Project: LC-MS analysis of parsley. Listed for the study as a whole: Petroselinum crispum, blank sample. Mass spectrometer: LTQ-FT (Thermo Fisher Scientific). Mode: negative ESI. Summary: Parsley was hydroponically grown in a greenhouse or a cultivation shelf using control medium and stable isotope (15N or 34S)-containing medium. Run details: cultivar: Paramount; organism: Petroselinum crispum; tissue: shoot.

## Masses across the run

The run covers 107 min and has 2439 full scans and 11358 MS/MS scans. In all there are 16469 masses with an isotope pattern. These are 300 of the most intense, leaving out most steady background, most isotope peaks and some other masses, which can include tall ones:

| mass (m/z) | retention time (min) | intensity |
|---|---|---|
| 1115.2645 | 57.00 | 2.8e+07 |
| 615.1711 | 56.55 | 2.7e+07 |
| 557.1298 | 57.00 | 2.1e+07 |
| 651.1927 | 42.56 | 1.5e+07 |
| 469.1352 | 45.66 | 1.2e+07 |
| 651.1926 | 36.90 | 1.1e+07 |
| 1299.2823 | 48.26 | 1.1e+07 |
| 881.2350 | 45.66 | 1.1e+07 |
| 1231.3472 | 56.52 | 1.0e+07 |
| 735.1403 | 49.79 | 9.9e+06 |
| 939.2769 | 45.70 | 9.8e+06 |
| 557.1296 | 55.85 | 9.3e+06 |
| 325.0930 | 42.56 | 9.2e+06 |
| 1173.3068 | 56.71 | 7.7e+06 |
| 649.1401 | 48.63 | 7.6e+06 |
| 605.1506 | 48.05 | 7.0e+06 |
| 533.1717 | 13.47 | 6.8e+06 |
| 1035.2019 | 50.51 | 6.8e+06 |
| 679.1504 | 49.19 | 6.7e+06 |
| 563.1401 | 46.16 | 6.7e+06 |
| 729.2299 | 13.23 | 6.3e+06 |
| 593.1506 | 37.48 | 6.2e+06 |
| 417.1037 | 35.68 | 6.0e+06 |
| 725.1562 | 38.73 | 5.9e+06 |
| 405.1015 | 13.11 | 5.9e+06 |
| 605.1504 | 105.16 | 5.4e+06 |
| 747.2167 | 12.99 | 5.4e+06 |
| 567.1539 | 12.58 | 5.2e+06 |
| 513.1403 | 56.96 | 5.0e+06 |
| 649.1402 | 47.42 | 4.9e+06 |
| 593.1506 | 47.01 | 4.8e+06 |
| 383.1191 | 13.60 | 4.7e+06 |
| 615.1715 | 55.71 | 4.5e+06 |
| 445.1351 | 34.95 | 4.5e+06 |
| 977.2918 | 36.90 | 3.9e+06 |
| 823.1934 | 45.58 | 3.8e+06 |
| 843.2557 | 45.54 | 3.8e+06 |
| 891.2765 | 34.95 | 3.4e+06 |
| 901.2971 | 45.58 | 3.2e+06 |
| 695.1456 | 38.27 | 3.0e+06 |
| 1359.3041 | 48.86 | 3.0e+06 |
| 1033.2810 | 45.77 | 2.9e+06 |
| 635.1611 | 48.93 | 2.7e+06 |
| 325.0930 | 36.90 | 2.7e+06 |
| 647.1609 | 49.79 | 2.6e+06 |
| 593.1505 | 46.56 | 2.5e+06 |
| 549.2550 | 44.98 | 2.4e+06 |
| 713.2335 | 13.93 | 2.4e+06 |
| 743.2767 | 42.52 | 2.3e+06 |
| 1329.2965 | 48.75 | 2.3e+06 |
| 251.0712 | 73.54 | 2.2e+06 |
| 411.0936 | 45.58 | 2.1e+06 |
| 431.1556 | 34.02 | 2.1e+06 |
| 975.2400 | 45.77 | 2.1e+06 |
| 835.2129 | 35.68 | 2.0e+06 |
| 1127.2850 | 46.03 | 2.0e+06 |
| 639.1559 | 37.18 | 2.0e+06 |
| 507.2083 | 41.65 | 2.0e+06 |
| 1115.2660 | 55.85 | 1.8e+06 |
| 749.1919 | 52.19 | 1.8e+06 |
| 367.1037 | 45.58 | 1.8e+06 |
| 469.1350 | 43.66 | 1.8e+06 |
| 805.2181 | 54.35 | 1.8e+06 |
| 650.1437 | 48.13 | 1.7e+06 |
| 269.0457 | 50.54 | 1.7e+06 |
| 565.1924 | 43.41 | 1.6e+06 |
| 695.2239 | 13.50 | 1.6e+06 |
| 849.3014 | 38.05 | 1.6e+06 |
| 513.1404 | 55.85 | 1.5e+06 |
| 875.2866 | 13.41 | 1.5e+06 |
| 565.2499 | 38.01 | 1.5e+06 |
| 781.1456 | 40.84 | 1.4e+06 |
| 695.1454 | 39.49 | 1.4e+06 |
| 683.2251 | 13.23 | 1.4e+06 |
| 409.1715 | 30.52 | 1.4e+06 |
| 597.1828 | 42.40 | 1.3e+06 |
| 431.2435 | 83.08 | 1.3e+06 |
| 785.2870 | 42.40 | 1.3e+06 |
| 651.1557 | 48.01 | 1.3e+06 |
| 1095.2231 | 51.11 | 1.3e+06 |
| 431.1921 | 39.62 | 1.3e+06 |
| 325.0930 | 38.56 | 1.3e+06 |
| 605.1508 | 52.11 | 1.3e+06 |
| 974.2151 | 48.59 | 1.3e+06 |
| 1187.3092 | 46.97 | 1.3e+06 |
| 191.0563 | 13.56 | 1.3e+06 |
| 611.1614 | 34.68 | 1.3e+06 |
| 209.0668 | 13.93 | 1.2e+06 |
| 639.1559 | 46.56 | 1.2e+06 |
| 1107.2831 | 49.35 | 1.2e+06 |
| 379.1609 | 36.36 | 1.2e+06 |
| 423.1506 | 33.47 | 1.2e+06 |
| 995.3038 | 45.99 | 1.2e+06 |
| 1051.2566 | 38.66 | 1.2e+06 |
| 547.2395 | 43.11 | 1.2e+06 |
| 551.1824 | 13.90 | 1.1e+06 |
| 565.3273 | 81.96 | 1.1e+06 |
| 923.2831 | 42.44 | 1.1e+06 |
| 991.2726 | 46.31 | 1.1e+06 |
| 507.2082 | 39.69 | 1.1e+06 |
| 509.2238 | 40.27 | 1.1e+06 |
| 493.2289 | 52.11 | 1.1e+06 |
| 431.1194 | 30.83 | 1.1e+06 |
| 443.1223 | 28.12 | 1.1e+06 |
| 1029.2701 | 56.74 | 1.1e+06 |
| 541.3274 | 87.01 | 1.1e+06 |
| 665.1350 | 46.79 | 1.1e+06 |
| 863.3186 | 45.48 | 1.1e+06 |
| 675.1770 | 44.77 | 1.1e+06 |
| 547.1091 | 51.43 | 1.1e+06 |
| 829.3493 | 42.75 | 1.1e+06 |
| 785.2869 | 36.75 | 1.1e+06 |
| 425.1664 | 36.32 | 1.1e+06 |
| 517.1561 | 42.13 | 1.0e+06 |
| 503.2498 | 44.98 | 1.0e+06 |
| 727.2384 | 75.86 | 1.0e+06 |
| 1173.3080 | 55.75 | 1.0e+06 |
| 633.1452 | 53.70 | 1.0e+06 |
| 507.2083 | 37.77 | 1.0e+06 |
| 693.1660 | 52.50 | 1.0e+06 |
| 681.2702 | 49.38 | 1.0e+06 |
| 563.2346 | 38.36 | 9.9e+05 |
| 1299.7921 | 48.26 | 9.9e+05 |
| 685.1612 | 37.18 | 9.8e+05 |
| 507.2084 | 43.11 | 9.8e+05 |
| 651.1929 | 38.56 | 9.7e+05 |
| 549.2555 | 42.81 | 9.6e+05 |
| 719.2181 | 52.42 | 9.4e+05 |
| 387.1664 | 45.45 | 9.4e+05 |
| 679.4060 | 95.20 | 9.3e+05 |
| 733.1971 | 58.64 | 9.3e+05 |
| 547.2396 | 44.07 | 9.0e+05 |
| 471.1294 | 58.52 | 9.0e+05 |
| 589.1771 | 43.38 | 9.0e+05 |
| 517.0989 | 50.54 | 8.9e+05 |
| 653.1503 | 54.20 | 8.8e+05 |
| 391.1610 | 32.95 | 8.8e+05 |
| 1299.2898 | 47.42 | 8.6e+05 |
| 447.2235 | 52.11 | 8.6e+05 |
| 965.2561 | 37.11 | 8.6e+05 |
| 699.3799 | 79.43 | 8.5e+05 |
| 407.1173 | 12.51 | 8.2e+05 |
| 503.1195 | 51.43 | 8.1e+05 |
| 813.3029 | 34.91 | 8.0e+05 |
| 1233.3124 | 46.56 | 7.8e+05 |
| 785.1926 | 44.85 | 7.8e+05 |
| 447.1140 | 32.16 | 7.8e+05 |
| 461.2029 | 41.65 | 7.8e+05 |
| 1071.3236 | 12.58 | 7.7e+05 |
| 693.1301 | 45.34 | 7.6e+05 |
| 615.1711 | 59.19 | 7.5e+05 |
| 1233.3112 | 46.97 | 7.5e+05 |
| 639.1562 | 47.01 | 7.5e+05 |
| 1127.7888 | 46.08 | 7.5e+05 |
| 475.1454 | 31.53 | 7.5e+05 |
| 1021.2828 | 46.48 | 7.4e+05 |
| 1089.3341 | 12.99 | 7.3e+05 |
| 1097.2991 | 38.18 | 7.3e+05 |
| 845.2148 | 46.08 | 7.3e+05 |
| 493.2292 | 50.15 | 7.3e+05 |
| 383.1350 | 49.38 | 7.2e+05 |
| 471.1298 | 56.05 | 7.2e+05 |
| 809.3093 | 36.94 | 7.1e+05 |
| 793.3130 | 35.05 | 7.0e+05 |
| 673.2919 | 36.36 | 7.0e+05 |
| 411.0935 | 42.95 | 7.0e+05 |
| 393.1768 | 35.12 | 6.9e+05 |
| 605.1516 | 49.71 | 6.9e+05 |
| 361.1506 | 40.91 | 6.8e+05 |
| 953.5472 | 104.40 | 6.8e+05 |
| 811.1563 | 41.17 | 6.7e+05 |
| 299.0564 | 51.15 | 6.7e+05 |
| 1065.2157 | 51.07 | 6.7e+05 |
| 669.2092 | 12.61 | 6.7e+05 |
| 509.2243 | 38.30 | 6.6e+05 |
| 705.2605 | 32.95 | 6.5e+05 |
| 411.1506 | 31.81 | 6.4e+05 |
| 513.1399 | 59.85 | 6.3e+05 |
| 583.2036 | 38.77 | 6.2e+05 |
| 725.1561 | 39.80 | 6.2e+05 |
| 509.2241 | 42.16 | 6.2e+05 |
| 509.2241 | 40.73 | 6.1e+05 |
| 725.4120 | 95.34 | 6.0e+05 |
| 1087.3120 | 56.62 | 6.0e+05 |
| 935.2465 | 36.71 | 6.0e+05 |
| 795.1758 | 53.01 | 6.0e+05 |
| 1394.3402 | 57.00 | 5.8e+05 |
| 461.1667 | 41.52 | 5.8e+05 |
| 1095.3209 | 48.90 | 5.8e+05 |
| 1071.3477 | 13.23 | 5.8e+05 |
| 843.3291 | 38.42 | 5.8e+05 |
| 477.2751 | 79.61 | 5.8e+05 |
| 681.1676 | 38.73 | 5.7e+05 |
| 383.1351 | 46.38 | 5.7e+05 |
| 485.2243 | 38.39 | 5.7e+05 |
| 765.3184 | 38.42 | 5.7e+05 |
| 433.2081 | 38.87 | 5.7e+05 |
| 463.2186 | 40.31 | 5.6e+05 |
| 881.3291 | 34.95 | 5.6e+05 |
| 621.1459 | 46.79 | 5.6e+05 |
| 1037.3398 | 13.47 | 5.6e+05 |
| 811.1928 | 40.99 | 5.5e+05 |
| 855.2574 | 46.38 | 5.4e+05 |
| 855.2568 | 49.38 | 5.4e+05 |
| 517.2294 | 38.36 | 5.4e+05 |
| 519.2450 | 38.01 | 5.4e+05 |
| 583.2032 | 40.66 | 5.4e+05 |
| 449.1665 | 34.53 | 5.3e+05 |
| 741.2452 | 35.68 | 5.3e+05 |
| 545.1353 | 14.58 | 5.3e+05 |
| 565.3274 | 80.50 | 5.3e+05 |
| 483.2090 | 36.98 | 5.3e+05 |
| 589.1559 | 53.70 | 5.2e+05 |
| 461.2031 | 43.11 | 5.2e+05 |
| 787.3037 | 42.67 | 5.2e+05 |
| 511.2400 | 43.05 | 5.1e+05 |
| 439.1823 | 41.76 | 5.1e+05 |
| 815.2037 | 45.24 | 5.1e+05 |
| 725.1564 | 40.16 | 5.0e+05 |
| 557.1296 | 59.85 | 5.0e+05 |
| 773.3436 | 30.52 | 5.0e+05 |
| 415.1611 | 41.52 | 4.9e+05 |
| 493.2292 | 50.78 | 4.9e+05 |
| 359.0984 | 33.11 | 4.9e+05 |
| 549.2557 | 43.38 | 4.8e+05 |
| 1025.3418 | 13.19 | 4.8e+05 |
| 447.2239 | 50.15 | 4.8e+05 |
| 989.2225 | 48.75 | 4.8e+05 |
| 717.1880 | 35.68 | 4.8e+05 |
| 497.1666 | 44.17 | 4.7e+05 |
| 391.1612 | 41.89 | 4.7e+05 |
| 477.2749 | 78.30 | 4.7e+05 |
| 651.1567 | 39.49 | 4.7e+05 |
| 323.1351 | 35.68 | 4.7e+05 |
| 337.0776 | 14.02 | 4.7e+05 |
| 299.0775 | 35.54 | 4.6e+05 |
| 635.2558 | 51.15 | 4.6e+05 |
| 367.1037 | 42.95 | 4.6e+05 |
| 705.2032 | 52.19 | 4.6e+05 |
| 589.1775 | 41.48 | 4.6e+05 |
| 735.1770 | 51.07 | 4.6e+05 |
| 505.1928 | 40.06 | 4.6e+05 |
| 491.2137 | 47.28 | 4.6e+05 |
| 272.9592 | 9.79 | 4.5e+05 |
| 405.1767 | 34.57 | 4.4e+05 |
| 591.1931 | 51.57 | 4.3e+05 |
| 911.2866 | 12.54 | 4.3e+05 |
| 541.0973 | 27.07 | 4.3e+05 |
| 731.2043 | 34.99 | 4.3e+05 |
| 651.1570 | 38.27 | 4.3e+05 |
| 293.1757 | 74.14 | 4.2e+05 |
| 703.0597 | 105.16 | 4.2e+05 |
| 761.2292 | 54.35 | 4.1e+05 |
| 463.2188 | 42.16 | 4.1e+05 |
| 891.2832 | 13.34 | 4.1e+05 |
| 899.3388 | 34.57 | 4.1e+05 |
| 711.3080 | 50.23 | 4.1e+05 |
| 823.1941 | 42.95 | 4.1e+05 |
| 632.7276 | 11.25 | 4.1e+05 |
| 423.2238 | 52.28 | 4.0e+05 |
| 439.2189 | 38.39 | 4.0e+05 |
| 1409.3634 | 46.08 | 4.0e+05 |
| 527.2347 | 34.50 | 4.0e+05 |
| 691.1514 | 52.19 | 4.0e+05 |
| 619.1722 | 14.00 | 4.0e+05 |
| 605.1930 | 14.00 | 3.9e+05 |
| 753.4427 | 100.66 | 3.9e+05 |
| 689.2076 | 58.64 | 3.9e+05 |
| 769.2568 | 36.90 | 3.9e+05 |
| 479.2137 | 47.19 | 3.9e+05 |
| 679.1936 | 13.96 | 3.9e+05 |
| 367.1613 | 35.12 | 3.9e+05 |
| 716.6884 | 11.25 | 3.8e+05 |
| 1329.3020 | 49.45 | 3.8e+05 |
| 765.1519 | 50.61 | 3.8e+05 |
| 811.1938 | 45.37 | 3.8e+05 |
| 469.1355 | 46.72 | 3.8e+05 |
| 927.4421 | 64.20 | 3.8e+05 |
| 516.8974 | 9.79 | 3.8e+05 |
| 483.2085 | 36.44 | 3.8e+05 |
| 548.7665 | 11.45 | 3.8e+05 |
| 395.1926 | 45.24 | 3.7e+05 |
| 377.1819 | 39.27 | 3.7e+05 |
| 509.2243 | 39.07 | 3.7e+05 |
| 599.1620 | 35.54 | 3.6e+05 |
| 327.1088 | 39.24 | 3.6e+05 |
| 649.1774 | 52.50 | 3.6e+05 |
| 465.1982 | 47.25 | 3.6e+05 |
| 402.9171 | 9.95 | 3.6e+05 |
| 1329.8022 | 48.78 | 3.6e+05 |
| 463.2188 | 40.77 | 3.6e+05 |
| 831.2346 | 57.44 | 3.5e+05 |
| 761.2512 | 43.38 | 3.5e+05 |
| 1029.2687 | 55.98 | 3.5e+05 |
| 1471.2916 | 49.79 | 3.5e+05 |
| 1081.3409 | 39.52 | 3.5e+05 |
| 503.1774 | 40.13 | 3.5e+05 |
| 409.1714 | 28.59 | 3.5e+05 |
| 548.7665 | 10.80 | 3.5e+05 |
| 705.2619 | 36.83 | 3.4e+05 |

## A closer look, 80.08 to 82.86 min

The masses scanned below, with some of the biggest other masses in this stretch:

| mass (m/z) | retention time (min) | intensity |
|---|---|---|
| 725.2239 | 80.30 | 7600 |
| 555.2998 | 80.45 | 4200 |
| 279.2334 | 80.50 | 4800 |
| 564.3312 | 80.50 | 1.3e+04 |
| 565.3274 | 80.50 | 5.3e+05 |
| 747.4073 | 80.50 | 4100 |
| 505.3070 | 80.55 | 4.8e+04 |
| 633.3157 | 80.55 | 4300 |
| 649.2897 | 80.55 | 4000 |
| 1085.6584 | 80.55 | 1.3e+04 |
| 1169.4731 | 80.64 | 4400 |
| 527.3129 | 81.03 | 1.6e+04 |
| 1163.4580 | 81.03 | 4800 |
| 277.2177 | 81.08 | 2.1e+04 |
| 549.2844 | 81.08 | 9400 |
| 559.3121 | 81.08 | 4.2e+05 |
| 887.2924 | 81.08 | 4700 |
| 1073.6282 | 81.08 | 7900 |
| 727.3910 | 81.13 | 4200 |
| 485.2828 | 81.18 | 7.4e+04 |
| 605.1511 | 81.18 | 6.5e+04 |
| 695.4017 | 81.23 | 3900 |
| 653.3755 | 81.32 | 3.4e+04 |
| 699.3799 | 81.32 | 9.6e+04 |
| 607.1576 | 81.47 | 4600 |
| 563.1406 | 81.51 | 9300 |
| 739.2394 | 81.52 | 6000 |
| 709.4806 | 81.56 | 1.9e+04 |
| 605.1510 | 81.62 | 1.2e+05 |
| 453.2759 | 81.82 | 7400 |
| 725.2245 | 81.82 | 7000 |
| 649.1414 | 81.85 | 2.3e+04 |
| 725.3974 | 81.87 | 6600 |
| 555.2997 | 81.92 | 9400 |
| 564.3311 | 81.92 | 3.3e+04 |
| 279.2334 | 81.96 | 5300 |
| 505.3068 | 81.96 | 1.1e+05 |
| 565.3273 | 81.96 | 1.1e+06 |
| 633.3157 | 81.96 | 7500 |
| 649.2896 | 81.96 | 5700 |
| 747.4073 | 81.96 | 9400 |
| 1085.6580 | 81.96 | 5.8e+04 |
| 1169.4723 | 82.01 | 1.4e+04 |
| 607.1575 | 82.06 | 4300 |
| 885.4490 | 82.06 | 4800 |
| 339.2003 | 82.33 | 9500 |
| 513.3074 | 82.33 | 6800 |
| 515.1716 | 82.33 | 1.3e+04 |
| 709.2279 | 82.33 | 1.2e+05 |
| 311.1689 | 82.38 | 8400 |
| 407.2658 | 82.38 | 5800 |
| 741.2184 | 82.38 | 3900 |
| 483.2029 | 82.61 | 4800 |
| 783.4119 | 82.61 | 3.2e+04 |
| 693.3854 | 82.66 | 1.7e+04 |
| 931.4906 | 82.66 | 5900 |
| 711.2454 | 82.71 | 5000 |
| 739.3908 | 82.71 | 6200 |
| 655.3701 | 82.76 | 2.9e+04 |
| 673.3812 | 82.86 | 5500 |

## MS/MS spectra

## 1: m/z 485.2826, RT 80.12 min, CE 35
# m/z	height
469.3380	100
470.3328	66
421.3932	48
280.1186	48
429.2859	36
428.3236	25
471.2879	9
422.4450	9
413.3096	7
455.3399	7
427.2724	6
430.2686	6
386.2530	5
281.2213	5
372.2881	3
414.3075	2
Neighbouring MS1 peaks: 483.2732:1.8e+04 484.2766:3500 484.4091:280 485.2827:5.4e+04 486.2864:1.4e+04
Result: Tentative composition C29H42O4P-. A better scan would help confirm this. Much of the strong signal is not assigned to this ion.

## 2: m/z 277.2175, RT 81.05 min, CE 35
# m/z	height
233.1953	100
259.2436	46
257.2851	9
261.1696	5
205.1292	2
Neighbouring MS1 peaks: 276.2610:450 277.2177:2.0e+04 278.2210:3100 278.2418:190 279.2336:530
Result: Tentative composition C18H29O2-. Much of the strong signal is not assigned to this ion.

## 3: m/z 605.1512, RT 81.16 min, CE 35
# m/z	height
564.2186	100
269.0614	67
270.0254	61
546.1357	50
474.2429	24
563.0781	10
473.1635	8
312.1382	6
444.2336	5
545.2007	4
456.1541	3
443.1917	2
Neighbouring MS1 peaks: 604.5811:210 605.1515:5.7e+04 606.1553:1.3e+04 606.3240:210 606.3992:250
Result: Tentative composition C28H29O15-. A better scan would help confirm this.

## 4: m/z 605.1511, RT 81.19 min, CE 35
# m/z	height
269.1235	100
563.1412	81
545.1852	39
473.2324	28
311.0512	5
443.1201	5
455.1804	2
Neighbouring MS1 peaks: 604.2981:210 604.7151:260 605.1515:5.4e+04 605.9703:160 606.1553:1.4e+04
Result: Losses from the precursor: C2H2O to 563.1412. Tentative composition C28H29O15-. A better scan would help confirm this.

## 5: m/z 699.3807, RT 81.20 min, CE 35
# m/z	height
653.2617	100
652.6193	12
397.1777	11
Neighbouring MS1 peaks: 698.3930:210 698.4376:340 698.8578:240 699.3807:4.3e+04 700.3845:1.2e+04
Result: Tentative composition C32H59O16-. This ion alone may not settle the call. Much of the strong signal is not assigned to this ion.

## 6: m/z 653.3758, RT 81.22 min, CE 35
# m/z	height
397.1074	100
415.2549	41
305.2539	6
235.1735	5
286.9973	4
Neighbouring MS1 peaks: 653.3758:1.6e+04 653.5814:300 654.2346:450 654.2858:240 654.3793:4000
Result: Tentative composition C31H57O14-. A better scan would help confirm this. Much of the strong signal is not assigned to this ion.

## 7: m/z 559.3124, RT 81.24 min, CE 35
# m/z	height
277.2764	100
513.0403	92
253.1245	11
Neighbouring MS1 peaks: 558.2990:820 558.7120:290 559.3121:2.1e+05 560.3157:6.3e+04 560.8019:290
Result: Tentative composition C28H47O11-. A better scan would help confirm this. Much of the strong signal is not assigned to this ion.

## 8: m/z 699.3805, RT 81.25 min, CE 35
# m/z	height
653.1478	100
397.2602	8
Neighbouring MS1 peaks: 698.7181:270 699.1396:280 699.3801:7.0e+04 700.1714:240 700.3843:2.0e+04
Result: Tentative composition C32H59O16-. This ion alone may not settle the call. Much of the strong signal is not assigned to this ion.

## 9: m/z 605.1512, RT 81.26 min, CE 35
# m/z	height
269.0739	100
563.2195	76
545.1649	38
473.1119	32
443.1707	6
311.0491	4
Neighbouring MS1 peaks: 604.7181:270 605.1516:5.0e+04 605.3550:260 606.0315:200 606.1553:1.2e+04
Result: Tentative composition C28H29O15-. A better scan would help confirm this. Much of the strong signal is not assigned to this ion.

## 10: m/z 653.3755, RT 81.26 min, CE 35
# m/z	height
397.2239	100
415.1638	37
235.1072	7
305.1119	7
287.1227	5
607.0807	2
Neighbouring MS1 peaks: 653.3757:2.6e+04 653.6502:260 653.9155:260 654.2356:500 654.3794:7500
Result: Tentative composition C31H57O14-. A better scan would help confirm this. Much of the strong signal is not assigned to this ion.

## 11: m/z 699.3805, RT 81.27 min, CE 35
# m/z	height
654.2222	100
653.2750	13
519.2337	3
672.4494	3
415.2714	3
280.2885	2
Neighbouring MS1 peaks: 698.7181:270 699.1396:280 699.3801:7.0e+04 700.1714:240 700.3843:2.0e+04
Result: Tentative composition C32H59O16-. This ion alone may not settle the call. Much of the strong signal is not assigned to this ion.

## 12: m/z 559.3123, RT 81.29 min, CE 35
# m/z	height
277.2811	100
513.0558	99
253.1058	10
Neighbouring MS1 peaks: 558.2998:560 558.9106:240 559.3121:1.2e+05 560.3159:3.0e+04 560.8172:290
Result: Tentative composition C28H47O11-. A better scan would help confirm this. Much of the strong signal is not assigned to this ion.

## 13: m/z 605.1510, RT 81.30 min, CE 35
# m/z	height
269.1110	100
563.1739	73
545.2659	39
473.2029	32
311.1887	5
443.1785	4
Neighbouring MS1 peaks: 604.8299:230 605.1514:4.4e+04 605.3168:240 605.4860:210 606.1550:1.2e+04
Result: Tentative composition C28H29O15-. A better scan would help confirm this. Much of the strong signal is not assigned to this ion.

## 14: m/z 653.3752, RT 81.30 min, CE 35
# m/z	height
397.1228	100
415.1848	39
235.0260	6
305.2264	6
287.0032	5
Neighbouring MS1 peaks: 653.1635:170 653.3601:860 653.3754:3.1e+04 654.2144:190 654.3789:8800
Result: Tentative composition C31H57O14-. A better scan would help confirm this. Much of the strong signal is not assigned to this ion.

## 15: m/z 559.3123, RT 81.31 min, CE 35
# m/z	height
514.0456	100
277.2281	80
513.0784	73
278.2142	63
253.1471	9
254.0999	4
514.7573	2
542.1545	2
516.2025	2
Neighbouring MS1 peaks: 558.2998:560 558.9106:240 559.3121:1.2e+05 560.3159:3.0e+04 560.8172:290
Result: Tentative composition C28H47O11-. A better scan would help confirm this. Much of the strong signal is not assigned to this ion.

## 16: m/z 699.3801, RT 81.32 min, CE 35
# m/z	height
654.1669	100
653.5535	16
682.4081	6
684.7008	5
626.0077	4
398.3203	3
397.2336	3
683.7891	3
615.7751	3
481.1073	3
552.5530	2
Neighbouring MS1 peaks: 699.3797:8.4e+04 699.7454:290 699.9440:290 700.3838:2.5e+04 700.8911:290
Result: Tentative composition C32H59O16-. This ion alone may not settle the call. Much of the strong signal is not assigned to this ion.

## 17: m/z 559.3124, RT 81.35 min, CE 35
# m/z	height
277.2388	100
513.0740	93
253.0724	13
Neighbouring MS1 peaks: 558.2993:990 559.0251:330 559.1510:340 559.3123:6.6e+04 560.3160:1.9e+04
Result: Fragment formulas: 277.2388 C15H33O4-, 253.0724 C12H13O6-. Tentative composition C28H47O11-.

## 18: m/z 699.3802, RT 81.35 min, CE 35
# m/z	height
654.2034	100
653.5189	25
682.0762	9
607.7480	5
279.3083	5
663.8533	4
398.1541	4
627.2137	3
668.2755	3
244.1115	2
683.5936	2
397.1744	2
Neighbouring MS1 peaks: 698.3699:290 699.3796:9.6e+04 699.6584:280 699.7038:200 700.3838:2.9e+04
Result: Tentative composition C32H59O16-. This ion alone may not settle the call. Much of the strong signal is not assigned to this ion.

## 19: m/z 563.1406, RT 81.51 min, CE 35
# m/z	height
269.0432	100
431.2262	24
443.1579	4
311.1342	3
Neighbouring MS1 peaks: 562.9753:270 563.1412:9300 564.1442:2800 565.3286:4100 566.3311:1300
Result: Likely formula C26H28O14 ([M-H]-, ion C26H27O14-).

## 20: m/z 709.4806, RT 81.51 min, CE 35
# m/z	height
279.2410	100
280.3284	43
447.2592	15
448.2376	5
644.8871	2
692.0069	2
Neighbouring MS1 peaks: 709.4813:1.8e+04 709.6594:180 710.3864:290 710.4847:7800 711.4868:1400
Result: Ion formula C40H70O8P-; adduct and structure open. A better scan would help confirm this. Much of the strong signal is not assigned to this ion.

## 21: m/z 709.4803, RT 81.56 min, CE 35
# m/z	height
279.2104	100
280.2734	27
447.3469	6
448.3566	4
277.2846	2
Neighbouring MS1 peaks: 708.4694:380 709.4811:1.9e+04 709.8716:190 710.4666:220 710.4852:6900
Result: Likely formula C40H71O8P ([M-H]-, ion C40H70O8P-). A better scan would help confirm this.

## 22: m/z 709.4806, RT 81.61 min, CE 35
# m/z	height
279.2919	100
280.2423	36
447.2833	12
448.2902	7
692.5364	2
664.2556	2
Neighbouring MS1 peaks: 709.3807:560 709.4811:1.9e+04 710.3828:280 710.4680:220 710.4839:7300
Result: Ion formula C40H70O8P-; adduct and structure open. A better scan would help confirm this. Much of the strong signal is not assigned to this ion.

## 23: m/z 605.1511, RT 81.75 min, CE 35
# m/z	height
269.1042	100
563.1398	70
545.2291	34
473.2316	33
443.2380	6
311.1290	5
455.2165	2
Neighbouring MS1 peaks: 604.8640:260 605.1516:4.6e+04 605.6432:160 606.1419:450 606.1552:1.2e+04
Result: Losses from the precursor: C2H2O to 563.1398. Assigned ions: 563.1398 C26H27O14-, 311.1290 C19H19O4-, 269.1042 C13H17O6-. Tentative composition C28H29O15-.

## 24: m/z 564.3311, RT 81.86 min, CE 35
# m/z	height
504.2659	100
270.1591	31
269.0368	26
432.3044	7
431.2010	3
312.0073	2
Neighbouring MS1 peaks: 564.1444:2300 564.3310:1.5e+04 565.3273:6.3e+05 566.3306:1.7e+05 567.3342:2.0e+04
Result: Tentative composition C27H51NO9P-. A better scan would help confirm this. Much of the strong signal is not assigned to this ion.

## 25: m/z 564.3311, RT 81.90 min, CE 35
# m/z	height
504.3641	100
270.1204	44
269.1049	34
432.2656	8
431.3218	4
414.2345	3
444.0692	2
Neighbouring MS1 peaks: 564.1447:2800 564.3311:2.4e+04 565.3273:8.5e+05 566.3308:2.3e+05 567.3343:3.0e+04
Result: Tentative composition C27H51NO9P-. A better scan would help confirm this. Much of the strong signal is not assigned to this ion.

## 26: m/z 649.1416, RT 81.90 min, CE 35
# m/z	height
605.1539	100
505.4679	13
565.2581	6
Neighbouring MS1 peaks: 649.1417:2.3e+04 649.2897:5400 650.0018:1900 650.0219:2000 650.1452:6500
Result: Losses from the precursor: CO2 to 605.1539. Ranked ion formulas (unconfirmed): C29H29O17-, score 0.66; C40H26O7P-, score 0.21. The first would be C29H30O17 as [M-H]-.

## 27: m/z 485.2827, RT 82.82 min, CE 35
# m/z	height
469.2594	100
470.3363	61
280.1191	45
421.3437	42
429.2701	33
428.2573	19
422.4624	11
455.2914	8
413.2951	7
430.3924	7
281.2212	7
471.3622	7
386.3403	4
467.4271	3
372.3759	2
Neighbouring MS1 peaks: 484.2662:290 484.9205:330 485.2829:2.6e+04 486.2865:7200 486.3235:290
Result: Tentative composition C29H42O4P-. Much of the strong signal is not assigned to this ion.

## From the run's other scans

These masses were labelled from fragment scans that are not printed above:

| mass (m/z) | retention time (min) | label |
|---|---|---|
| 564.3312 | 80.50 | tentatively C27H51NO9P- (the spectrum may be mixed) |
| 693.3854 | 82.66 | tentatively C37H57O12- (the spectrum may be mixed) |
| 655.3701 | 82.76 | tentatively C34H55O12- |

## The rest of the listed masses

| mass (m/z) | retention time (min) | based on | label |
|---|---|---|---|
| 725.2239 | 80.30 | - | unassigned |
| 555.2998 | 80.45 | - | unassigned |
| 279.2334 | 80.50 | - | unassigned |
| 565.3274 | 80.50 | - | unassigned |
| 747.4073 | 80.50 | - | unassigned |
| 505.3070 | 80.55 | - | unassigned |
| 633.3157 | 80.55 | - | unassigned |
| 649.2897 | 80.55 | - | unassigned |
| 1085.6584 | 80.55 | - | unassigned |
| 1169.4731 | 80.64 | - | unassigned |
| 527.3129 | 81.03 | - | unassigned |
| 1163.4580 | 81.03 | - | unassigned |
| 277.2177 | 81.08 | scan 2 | tentatively C18H29O2- (the spectrum may be mixed) |
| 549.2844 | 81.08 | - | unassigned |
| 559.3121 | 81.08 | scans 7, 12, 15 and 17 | tentatively C28H47O11- (the spectrum may be mixed) |
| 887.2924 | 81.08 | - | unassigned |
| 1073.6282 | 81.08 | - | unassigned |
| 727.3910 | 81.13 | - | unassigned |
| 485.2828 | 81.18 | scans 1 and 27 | tentatively C29H42O4P- (the spectrum may be mixed) |
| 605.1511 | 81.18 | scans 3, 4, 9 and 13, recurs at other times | tentatively C28H29O15- (perhaps background, or a peak's tail) |
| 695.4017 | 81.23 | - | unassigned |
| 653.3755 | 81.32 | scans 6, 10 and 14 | tentatively C31H57O14- (the spectrum may be mixed) |
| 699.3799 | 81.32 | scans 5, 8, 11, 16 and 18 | tentatively C32H59O16- (the spectrum may be mixed) |
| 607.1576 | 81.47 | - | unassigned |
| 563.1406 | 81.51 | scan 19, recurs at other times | probably C26H28O14 [M-H]- (perhaps background, or a peak's tail) |
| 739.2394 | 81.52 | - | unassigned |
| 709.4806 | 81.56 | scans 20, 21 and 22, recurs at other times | probably C40H71O8P [M-H]- (perhaps background, or a peak's tail) |
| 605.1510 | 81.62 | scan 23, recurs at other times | tentatively C28H29O15- (perhaps background, or a peak's tail) |
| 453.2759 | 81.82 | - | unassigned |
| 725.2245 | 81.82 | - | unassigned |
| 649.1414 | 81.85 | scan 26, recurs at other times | unassigned (perhaps background, or a peak's tail) |
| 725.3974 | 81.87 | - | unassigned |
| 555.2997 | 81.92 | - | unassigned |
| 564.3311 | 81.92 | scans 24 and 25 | tentatively C27H51NO9P- (the spectrum may be mixed) |
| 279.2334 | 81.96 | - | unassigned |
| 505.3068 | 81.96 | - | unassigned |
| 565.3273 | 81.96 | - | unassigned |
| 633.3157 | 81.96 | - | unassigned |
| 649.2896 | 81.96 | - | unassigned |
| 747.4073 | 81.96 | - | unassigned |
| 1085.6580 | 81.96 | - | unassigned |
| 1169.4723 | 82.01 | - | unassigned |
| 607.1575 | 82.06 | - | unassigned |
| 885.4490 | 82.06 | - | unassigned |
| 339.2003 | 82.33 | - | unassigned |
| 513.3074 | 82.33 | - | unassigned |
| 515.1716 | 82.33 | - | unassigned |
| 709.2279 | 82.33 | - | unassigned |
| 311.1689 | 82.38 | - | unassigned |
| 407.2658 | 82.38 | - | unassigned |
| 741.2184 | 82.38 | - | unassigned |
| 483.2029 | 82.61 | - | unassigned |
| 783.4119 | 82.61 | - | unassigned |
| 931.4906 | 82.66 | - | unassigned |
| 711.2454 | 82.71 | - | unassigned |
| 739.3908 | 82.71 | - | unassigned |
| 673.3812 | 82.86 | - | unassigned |